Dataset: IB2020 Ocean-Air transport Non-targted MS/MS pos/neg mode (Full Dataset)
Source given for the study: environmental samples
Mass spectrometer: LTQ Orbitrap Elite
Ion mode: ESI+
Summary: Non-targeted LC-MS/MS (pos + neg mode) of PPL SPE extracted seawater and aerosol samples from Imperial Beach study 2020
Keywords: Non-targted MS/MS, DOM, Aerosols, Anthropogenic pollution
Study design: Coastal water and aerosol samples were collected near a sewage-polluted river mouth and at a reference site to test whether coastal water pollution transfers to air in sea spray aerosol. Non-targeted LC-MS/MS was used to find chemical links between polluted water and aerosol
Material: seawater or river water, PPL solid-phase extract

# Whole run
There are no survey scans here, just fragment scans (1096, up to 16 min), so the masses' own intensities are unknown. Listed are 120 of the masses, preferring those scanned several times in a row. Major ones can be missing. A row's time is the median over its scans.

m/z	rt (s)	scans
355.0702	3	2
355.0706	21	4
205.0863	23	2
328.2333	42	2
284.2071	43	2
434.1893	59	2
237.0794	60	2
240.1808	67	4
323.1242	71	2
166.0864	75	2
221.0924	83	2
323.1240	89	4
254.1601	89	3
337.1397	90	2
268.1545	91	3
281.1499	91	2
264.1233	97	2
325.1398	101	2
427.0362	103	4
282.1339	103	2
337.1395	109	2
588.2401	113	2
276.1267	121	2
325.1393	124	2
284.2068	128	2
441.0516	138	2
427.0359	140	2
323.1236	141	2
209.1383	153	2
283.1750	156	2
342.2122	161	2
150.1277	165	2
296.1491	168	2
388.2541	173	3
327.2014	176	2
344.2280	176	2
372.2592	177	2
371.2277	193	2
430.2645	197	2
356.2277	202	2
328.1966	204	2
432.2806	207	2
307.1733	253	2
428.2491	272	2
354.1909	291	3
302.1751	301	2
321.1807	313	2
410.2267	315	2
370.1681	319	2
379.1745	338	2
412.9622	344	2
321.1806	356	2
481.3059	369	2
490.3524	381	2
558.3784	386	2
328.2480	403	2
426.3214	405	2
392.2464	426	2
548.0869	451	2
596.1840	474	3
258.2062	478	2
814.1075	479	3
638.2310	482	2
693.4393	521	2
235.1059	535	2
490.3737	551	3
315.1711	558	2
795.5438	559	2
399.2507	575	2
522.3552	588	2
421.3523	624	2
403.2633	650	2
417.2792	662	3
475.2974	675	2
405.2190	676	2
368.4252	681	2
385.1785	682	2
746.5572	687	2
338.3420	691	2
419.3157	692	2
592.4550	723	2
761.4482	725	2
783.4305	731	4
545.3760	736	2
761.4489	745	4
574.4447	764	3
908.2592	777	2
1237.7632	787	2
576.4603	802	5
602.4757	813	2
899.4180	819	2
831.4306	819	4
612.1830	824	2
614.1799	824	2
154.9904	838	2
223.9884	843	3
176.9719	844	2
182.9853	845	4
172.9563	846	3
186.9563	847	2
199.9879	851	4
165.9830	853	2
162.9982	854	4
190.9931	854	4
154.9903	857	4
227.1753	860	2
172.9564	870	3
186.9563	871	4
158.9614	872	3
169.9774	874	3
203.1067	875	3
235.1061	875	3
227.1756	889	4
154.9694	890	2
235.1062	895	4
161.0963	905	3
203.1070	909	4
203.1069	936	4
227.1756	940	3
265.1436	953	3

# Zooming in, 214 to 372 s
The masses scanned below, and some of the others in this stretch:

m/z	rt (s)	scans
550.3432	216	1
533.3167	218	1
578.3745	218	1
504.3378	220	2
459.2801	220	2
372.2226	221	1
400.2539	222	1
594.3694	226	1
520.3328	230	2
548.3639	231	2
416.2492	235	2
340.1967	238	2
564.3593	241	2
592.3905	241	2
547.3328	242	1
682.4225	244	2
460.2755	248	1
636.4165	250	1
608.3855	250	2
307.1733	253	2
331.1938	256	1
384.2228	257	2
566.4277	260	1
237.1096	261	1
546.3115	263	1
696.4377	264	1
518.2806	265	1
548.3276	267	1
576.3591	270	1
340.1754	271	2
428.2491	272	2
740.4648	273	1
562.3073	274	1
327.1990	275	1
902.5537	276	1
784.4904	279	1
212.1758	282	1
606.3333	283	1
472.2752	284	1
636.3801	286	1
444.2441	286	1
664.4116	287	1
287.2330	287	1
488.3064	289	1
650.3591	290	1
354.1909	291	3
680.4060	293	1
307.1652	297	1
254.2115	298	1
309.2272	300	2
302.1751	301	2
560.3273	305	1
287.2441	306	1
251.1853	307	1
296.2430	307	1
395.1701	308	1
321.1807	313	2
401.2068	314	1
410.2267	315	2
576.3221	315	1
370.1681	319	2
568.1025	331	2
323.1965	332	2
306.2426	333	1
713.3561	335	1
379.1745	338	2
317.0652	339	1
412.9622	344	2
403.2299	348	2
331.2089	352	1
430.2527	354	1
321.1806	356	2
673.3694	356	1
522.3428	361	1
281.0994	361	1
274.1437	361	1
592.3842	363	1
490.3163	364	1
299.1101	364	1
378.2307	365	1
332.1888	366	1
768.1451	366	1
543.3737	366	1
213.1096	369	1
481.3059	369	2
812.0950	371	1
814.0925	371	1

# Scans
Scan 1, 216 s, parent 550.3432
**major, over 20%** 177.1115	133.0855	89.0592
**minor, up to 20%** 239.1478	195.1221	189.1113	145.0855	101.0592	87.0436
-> [M+NH4]+ of C23H48O13; a weak lead is OCCOCCOCCOCC(COCCOCCO)(COCCOCCO)COCCOCCO or something close to it. Estimated probability 0.52.
Assigned peaks:
- 87.0436: C4H7O2+
- 89.0592: C4H9O2+
- 101.0592: C5H9O2+
- 133.0855: C6H13O3+
- 145.0855: C7H13O3+
- 177.1115: C8H17O4+
- 189.1113: C9H17O4+

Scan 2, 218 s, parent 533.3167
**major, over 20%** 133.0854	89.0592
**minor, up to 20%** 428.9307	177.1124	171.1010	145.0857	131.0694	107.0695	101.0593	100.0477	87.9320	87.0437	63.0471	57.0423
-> Comes out with scan 1, and together they fit one molecule, C23H48O13, as [M+NH4]+ there and [M+H]+ here. So this ion is probably C23H49O13+.
Assigned peaks:
- 87.0437: C4H7O2+
- 89.0592: C4H9O2+
- 101.0593: C5H9O2+
- 107.0695: C4H11O3+
- 133.0854: C6H13O3+
- 145.0857: C7H13O3+
- 177.1124: C8H17O4+

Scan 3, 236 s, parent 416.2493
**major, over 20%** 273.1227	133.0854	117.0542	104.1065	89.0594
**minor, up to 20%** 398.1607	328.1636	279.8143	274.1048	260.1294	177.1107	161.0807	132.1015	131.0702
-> Composition C17H38NO10+; not identified further. Estimated probability 0.99.
Assigned peaks:
- 89.0594: C4H9O2+
- 117.0542: C5H9O3+
- 133.0854: C6H13O3+
- 161.0807: C7H13O4+
- 177.1107: C8H17O4+

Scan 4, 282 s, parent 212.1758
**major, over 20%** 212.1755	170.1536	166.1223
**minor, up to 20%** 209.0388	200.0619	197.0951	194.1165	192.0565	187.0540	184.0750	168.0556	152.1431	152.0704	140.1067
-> Best ion formula, uncertain: C11H22N3O+. Estimated probability 0.63.
Assigned peaks:
- 140.1067: C8H14NO+ (C3H8N2 lost)
- 152.1431: C10H18N+ (CH4N2O lost)
- 166.1223: C10H16NO+ (CH6N2 lost)
- 170.1536: C10H20NO+ (CH2N2 lost)
- 212.1755: C11H22N3O+ (precursor)

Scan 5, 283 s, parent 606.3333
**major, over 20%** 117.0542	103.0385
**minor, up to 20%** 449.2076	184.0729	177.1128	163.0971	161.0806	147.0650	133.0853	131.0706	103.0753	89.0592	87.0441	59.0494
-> Likely COC(=O)COCCOCCOCCOCCOCCOCCOCCOCCOCCOCCOCC(=O)O (C25H48O15, [M+NH4]+). Estimated probability 0.71.
Assigned peaks:
- 59.0494: C3H7O+
- 87.0441: C4H7O2+
- 89.0592: C4H9O2+
- 103.0385: C4H7O3+
- 117.0542: C5H9O3+
- 131.0706: C6H11O3+
- 133.0853: C6H13O3+
- 147.0650: C6H11O4+
- 161.0806: C7H13O4+
Candidates for C25H48O15 [M+NH4]+, with the chance of each:
- 71% COC(=O)COCCOCCOCCOCCOCCOCCOCCOCCOCCOCCOCC(=O)O
- 29% something else

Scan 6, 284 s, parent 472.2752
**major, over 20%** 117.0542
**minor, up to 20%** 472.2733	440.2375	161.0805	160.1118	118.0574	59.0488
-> C20H42NO11+; most likely C20H38O11 as [M+NH4]+. No structure assigned. Estimated probability 0.88.
Assigned peaks:
- 117.0542: C5H9O3+
- 161.0805: C7H13O4+
- 472.2733: C20H42NO11+ (precursor)
Candidates for C20H38O11 [M+NH4]+, with the chance of each:
- 10% CCOC(=O)CCOCCOCCOCCOCCOCCOCCOCC(=O)OC
- 5% COC(=O)COCCOCCOCCOCCOCCOCCOCCOCC(C)=O (in silico)
- 3% COC(=O)CCCOCCOCCOCCOCCOCCOCCOCC(=O)OC (in silico)
- 82% something else

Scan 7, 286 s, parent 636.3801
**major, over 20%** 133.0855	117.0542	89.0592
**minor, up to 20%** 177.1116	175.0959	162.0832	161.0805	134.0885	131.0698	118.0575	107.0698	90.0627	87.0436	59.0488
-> Likely COC(=O)COCCOCCOCCOCCOCCOCCOCCOCCOCCOCCOCCOCCO (C27H54O15, [M+NH4]+). Estimated probability 0.73.
Assigned peaks:
- 59.0488: C3H7O+
- 87.0436: C4H7O2+
- 89.0592: C4H9O2+
- 117.0542: C5H9O3+
- 133.0855: C6H13O3+
- 161.0805: C7H13O4+
- 177.1116: C8H17O4+
Candidates for C27H54O15 [M+NH4]+, with the chance of each:
- 73% COC(=O)COCCOCCOCCOCCOCCOCCOCCOCCOCCOCCOCCOCCO
- 6% O=C(O)CCOCCOCCOCCOCCOCCOCCOCCOCCOCCOCCOCCOCCO
- 21% something else

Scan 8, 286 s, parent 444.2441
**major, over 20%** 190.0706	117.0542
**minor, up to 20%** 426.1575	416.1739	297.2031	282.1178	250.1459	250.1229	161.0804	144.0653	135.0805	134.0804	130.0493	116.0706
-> Best ion formula, uncertain: C18H38NO11+. Estimated probability 0.78.
Assigned peaks:
- 117.0542: C5H9O3+
- 161.0804: C7H13O4+
- 190.0706: C7H12NO5+
- 282.1178: C10H20NO8+

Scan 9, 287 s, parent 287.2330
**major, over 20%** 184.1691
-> Best ion formula, uncertain: C15H31N2O3+. Estimated probability 0.67.
Assigned peaks:
- 184.1691: C11H22NO+
Candidates for C15H30N2O3 [M+H]+, with the chance of each:
- 49% carboxymethyl-dimethyl-[3-(octanoylamino)propyl]azanium, CCCCCCCC(=O)NCCC[N+](C)(C)CC(=O)[O-]
- 51% something else

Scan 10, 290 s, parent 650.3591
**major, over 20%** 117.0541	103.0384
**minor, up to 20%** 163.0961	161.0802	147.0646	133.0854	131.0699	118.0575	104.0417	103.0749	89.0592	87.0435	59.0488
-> Likely COC(=O)COCCOCCOCCOCCOCCOCCOCCOCCOCCOCCOCCOCC(=O)O (C27H52O16, [M+NH4]+). Estimated probability 0.71.
Assigned peaks:
- 59.0488: C3H7O+
- 87.0435: C4H7O2+
- 89.0592: C4H9O2+
- 103.0384: C4H7O3+
- 103.0749: C5H11O2+
- 117.0541: C5H9O3+
- 133.0854: C6H13O3+
- 147.0646: C6H11O4+
- 161.0802: C7H13O4+
Candidates for C27H52O16 [M+NH4]+, with the chance of each:
- 71% COC(=O)COCCOCCOCCOCCOCCOCCOCCOCCOCCOCCOCCOCC(=O)O
- 29% something else

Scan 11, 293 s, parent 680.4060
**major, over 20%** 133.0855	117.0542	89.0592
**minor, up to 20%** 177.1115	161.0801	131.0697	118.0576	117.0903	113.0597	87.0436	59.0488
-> [M+NH4]+ of C29H58O16; best candidate, uncertain: COC(=O)COCCOCCOCCOCCOCCOCCOCCOCCOCCOCCOCCOCCOCCO. Estimated probability 0.69.
Assigned peaks:
- 87.0436: C4H7O2+
- 89.0592: C4H9O2+
- 117.0542: C5H9O3+
- 133.0855: C6H13O3+
- 161.0801: C7H13O4+
- 177.1115: C8H17O4+
Candidates for C29H58O16 [M+NH4]+, with the chance of each:
- 69% COC(=O)COCCOCCOCCOCCOCCOCCOCCOCCOCCOCCOCCOCCOCCO
- 3% O=C(O)CCOCCOCCOCCOCCOCCOCCOCCOCCOCCOCCOCCOCCOCCO
- 28% something else

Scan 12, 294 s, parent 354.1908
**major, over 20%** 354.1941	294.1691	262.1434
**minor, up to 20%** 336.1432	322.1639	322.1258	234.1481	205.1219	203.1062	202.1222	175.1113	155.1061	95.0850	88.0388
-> Tentative formulas, best first: C18H28NO6+ 0.89. Top candidate: [M+H]+ of C18H27NO6. If C18H28NO6+: assigned product ions: 322.1639 C17H24NO5+, 294.1691 C16H24NO4+, 262.1434 C15H20NO3+, 234.1481 C14H20NO2+, 205.1219 C13H17O2+, 203.1062 C13H15O2+, 202.1222 C13H16NO+, 175.1113 C12H15O+, 155.1061 C9H15O2+, 95.0850 C7H11+, 88.0388 C3H6NO2+. Precursor loses C2H4O2 to 294.1691.

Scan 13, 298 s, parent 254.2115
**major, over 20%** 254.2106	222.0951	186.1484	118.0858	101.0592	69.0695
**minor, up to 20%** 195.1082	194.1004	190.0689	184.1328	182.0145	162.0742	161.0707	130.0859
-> Best ion formula, uncertain: C15H28NO2+. Estimated probability 0.83.
Assigned peaks:
- 69.0695: C5H9+
- 101.0592: C5H9O2+
- 118.0858: C5H12NO2+
- 130.0859: C6H12NO2+
- 184.1328: C10H18NO2+ (C5H10 lost)
- 186.1484: C10H20NO2+ (C5H8 lost)
- 254.2106: C15H28NO2+ (precursor)

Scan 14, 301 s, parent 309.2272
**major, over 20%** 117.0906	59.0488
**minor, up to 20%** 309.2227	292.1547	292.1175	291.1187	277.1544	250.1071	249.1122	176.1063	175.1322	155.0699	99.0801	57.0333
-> Likely PPG (5), CC(O)COC(C)COC(C)COC(C)COC(C)CO or a close isomer (C15H32O6, [M+H]+). A better scan would help confirm this. Estimated probability 0.70.
Assigned peaks:
- 57.0333: C3H5O+
- 59.0488: C3H7O+
- 99.0801: C6H11O+
- 117.0906: C6H13O2+
- 155.0699: C8H11O3+
- 175.1322: C9H19O3+
- 309.2227: C15H33O6+ (precursor)
Candidates for C15H32O6 [M+H]+, with the chance of each:
- 43% PPG (5), CC(O)COC(C)COC(C)COC(C)COC(C)CO
- 7% CC(O)COC(C)COCC(C)OCC(C)OCC(C)O
- 50% something else

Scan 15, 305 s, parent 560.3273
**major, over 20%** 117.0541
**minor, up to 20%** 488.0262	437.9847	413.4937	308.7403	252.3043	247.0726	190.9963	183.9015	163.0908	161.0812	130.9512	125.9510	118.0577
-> C24H50NO13+; most likely C24H46O13 as [M+NH4]+. No structure assigned. A better scan would help confirm this. Estimated probability 0.92.
Assigned peaks:
- 117.0541: C5H9O3+
- 161.0812: C7H13O4+
Candidates for C24H46O13 [M+NH4]+, with the chance of each:
- 9% CCOC(=O)CCOCCOCCOCCOCCOCCOCCOCCOCCOCC(=O)OC
- 4% COC(=O)CCCOCCOCCOCCOCCOCCOCCOCCOCCOCC(=O)OC (in silico)
- 3% COC(=O)COCCOCCOCCOCCOCCOCCOCCOCCOCCOCC(C)=O (in silico)
- 84% something else

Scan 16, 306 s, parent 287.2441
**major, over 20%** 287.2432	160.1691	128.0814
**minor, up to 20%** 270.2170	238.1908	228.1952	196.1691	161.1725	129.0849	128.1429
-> C14H31N4O2+; most likely C14H30N4O2 as [M+H]+. No structure assigned. Estimated probability 0.95.
Assigned peaks:
- 128.0814: C5H10N3O+
- 128.1429: C8H18N+
- 160.1691: C9H22NO+
- 196.1691: C12H22NO+ (C2H9N3O lost)
- 228.1952: C13H26NO2+ (CH5N3 lost)
- 238.1908: C13H24N3O+
- 287.2432: C14H31N4O2+ (precursor)

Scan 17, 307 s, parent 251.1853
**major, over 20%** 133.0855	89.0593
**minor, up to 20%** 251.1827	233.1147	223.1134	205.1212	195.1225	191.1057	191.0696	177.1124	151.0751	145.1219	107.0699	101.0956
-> [M+H]+ of C12H26O5; best candidate, uncertain: Tetraethyleneglycol monobutyl ether, CCCCOCCOCCOCCOCCO. Estimated probability 0.68. Likely class: Organooxygen compounds.
Assigned peaks:
- 89.0593: C4H9O2+
- 101.0956: C6H13O+
- 107.0699: C4H11O3+
- 133.0855: C6H13O3+
- 145.1219: C8H17O2+
- 177.1124: C8H17O4+ (C4H10O lost)
- 195.1225: C8H19O5+ (C4H8 lost)
- 251.1827: C12H27O5+ (precursor)
Candidates for C12H26O5 [M+H]+, with the chance of each:
- 68% Tetraethyleneglycol monobutyl ether, CCCCOCCOCCOCCOCCO
- 32% something else

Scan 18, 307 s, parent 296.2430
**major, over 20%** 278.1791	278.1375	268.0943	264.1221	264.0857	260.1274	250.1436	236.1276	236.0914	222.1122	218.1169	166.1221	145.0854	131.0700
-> Composition C14H34NO5+; not identified further. A better scan would help confirm this.

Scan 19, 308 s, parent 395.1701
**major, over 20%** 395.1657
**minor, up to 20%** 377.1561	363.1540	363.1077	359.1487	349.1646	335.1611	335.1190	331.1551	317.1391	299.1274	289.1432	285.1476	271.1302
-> Precursor loses 2 H2O to 359.1487, CH2O2 to 349.1646.

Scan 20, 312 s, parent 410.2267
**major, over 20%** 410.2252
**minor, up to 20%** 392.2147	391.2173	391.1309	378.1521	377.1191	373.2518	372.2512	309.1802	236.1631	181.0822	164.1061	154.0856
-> Precursor loses H2O to 392.2147. By mass alone: 154.0856 C8H12NO2+.

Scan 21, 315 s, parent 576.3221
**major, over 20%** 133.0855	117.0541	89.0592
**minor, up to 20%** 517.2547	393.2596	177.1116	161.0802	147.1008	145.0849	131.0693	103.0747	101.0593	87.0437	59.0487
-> C24H50NO14+; most likely C24H46O14 as [M+NH4]+. No structure assigned. Estimated probability 0.97.
Assigned peaks:
- 59.0487: C3H7O+
- 87.0437: C4H7O2+
- 89.0592: C4H9O2+
- 101.0593: C5H9O2+
- 103.0747: C5H11O2+
- 117.0541: C5H9O3+
- 131.0693: C6H11O3+
- 133.0855: C6H13O3+
- 147.1008: C7H15O3+
- 161.0802: C7H13O4+
Candidates for C24H46O14 [M+NH4]+, with the chance of each:
- 24% O=C(O)CCOCCOCCOCCOCCOCCOCCOCCOCCOCCOCCC(=O)O
- 22% COC(=O)COCCOCCOCCOCCOCCOCCOCCOCCOCCOCC(=O)OC
- 54% something else

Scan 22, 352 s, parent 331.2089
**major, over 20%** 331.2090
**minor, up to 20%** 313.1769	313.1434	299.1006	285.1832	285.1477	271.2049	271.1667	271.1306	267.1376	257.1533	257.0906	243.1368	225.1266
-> Reads as calcium adduct ion (CaC15H35N2OS+). Estimated probability 0.53.

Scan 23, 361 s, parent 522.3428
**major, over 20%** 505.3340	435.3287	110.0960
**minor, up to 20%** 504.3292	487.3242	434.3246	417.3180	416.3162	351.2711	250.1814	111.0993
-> Best ion formula, uncertain: C29H48NO7+. Another ion of the same compound would help confirm this.

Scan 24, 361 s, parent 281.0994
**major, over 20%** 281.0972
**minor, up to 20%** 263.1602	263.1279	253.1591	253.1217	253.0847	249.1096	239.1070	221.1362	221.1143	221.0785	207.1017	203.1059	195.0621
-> Best ion formula, uncertain: C12H18NaO6+. A better scan would help confirm this.

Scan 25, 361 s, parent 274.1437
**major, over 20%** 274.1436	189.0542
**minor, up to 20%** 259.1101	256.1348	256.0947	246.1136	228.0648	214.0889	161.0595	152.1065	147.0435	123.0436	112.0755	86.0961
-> [M+H]+ of C16H19NO3; best candidate, uncertain: O=C(C=CC=Cc1ccc(O)c(O)c1)N1CCCCC1. Estimated probability 0.63.
Assigned peaks:
- 86.0961: C5H12N+
- 112.0755: C6H10NO+
- 123.0436: C7H7O2+
- 152.1065: C9H14NO+
- 161.0595: C10H9O2+
- 189.0542: C11H9O3+ (C5H11N lost)
- 274.1436: C16H20NO3+ (precursor)
Candidates for C16H19NO3 [M+H]+, with the chance of each:
- 63% O=C(C=CC=Cc1ccc(O)c(O)c1)N1CCCCC1
- 37% something else

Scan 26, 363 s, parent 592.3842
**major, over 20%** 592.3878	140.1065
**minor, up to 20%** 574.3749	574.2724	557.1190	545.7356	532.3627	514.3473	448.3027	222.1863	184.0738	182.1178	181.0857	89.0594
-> Precursor loses C2H4O2 to 532.3627. By mass alone: 140.1065 C8H14NO+, 89.0594 C4H9O2+.

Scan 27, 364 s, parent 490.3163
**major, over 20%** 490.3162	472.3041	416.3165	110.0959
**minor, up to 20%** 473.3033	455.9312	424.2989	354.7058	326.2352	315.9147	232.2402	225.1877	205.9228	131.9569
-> Composition C28H44NO6+; not identified further. A better scan would help confirm this. Estimated probability 0.98.
Assigned peaks:
- 110.0959: C7H12N+
- 472.3041: C28H42NO5+ (H2O lost)
- 490.3162: C28H44NO6+ (precursor)
Candidates for C28H43NO6 [M+H]+, with the chance of each:
- 13% Borrelidin, CC1CC(C)CC(C)C(O)C(C#N)=CC=CCC(C2CCCC2C(=O)O)OC(=O)CC(O)C(C)C1
- 87% something else

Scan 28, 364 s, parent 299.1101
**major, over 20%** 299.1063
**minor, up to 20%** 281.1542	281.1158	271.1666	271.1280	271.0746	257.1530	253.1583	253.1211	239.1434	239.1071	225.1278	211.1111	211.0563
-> Reads as calcium adduct ion (CaC12H23N2O2S+). Estimated probability 0.62.

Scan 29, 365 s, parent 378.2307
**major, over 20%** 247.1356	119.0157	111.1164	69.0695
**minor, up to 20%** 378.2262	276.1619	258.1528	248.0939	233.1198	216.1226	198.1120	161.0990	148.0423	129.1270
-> Best ion formula, uncertain: C18H36NO5S+. Estimated probability 0.53.
Assigned peaks:
- 69.0695: C5H9+
- 111.1164: C8H15+
- 119.0157: C4H7O2S+
- 129.1270: C8H17O+
- 148.0423: C5H10NO2S+
- 161.0990: C8H17OS+
- 198.1120: C10H16NO3+
- 216.1226: C10H18NO4+
- 233.1198: C11H21O3S+
- 247.1356: C12H23O3S+
- 248.0939: C10H18NO4S+
- 276.1619: C13H26NO3S+
- 378.2262: C18H36NO5S+ (precursor)

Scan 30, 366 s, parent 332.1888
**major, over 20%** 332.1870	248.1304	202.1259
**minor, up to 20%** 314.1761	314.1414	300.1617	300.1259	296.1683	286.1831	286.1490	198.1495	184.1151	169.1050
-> C16H30NO4S+; most likely C16H29NO4S as [M+H]+. No structure assigned. Estimated probability 0.89.
Assigned peaks:
- 169.1050: C10H17S+
- 184.1151: C10H18NS+
- 202.1259: C10H20NOS+
- 248.1304: C11H22NO3S+ (C5H8O lost)
- 286.1831: C15H28NO2S+ (CH2O2 lost)
- 300.1617: C15H26NO3S+ (CH4O lost)
- 332.1870: C16H30NO4S+ (precursor)

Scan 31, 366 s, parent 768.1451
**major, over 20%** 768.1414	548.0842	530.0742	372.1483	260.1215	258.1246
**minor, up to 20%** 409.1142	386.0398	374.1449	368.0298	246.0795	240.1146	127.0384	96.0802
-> By mass alone: 127.0384 C6H7O3+, 96.0802 C6H10N+.

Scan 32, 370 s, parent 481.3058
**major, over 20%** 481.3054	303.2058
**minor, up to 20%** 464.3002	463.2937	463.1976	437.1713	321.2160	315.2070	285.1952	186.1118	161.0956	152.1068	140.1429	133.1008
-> Best ion formula, uncertain: C29H41N2O4+. Estimated probability 0.80.
Assigned peaks:
- 133.1008: C10H13+
- 152.1068: C9H14NO+
- 161.0956: C11H13O+
- 186.1118: C9H16NO3+
- 285.1952: C18H25N2O+
- 303.2058: C18H27N2O2+
- 321.2160: C18H29N2O3+
- 463.2937: C29H39N2O3+ (H2O lost)
- 481.3054: C29H41N2O4+ (precursor)

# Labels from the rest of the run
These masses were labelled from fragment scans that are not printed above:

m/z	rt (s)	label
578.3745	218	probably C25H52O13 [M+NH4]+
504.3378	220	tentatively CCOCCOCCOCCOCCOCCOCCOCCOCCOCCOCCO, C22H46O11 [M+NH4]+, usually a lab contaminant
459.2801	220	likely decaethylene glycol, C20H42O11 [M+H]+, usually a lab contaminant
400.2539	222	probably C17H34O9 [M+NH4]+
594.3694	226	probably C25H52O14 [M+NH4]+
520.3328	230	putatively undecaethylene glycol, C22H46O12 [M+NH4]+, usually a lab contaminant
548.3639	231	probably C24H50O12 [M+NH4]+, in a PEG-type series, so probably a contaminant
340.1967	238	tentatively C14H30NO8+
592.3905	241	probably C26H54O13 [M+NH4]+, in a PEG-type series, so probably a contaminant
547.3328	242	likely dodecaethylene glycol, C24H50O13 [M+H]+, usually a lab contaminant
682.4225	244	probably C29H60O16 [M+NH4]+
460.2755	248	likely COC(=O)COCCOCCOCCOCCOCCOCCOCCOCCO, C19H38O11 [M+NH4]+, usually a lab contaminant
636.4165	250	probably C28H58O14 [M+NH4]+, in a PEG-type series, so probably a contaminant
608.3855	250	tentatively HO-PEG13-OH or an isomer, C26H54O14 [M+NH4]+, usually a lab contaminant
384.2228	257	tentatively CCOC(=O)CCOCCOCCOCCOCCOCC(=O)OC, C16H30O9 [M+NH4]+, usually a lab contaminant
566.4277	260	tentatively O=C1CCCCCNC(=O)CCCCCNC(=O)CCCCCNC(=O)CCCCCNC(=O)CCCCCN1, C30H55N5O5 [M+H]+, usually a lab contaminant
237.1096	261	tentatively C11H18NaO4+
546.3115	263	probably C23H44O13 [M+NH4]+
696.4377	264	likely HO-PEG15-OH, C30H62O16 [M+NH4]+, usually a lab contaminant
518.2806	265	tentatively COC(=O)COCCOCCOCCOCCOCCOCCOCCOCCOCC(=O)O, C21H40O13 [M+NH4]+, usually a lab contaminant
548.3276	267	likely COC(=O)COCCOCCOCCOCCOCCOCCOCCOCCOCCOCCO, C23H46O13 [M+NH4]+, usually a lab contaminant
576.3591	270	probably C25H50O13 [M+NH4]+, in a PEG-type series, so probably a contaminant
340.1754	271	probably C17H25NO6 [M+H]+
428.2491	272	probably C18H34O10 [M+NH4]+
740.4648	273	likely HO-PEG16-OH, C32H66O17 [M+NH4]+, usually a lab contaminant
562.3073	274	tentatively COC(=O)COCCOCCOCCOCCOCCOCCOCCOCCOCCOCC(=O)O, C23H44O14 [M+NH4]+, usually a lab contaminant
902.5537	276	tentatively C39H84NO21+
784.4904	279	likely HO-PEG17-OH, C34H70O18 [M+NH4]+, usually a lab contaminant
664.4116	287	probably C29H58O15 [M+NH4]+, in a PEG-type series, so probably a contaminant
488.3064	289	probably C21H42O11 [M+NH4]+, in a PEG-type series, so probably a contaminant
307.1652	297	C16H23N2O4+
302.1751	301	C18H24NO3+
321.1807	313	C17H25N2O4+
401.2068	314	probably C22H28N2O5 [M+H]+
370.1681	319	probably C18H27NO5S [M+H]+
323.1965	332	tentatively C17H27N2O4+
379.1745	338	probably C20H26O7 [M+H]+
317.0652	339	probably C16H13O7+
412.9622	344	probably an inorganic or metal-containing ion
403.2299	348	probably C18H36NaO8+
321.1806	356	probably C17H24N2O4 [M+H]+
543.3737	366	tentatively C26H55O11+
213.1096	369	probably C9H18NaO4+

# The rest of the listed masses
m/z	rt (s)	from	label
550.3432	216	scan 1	tentatively OCCOCCOCCOCC(COCCOCCO)(COCCOCCO)COCCOCCO or an isomer, C23H48O13 [M+NH4]+, usually a lab contaminant
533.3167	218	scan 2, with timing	probably [M+H]+ of the molecule that gives 550.3432 (tentatively OCCOCCOCCOCC(COCCOCCO)(COCCOCCO)COCCOCCO or an isomer), usually a lab contaminant
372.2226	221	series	probably a PEG-type polymer or detergent, one of a series 44.026 Da apart in neutral mass
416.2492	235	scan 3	C17H38NO10+, in a PEG-type series, so probably a contaminant
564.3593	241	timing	probably [M+NH4]+ of the molecule that gives 547.3328 (likely dodecaethylene glycol), usually a lab contaminant
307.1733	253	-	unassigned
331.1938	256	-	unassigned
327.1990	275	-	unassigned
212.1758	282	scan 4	tentatively C11H22N3O+
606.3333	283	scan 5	likely COC(=O)COCCOCCOCCOCCOCCOCCOCCOCCOCCOCCOCC(=O)O, C25H48O15 [M+NH4]+, usually a lab contaminant
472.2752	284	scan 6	probably C20H38O11 [M+NH4]+
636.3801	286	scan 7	likely COC(=O)COCCOCCOCCOCCOCCOCCOCCOCCOCCOCCOCCOCCO, C27H54O15 [M+NH4]+, usually a lab contaminant
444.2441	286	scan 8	tentatively C18H38NO11+
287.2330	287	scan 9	tentatively C15H31N2O3+
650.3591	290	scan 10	likely COC(=O)COCCOCCOCCOCCOCCOCCOCCOCCOCCOCCOCCOCC(=O)O, C27H52O16 [M+NH4]+, usually a lab contaminant
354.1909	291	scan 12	unassigned
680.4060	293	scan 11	tentatively COC(=O)COCCOCCOCCOCCOCCOCCOCCOCCOCCOCCOCCOCCOCCO, C29H58O16 [M+NH4]+, usually a lab contaminant
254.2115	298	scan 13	tentatively C15H28NO2+
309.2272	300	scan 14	likely PPG (5) or an isomer, C15H32O6 [M+H]+, usually a lab contaminant
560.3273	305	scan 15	probably C24H46O13 [M+NH4]+
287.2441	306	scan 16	probably C14H30N4O2 [M+H]+
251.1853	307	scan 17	tentatively Tetraethyleneglycol monobutyl ether, C12H26O5 [M+H]+, usually a lab contaminant
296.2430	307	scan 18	probably C14H34NO5+
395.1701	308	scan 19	unassigned
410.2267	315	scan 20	unassigned
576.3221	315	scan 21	probably C24H46O14 [M+NH4]+
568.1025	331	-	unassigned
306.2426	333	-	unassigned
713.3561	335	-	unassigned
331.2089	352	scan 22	probably a calcium adduct ion
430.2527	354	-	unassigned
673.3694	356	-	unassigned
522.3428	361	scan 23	tentatively C29H48NO7+
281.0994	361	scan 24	tentatively C12H18NaO6+
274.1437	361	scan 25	tentatively O=C(C=CC=Cc1ccc(O)c(O)c1)N1CCCCC1, C16H19NO3 [M+H]+
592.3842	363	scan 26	unassigned
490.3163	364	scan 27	probably C28H44NO6+
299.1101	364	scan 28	probably a calcium adduct ion
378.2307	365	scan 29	tentatively C18H36NO5S+
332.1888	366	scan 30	probably C16H29NO4S [M+H]+
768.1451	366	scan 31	unassigned
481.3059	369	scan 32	tentatively C29H41N2O4+
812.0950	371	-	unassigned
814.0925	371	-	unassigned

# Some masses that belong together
- At 216 s, 2 masses probably come from one molecule, tentatively OCCOCCOCCOCC(COCCOCCO)(COCCOCCO)COCCOCCO or an isomer (C23H48O13), usually a lab contaminant: 550.3432 [M+NH4]+ and 533.3167 [M+H]+.
- At 242 s, 2 masses probably come from one molecule, likely dodecaethylene glycol (C24H50O13), usually a lab contaminant: 547.3328 [M+H]+ and 564.3593 [M+NH4]+.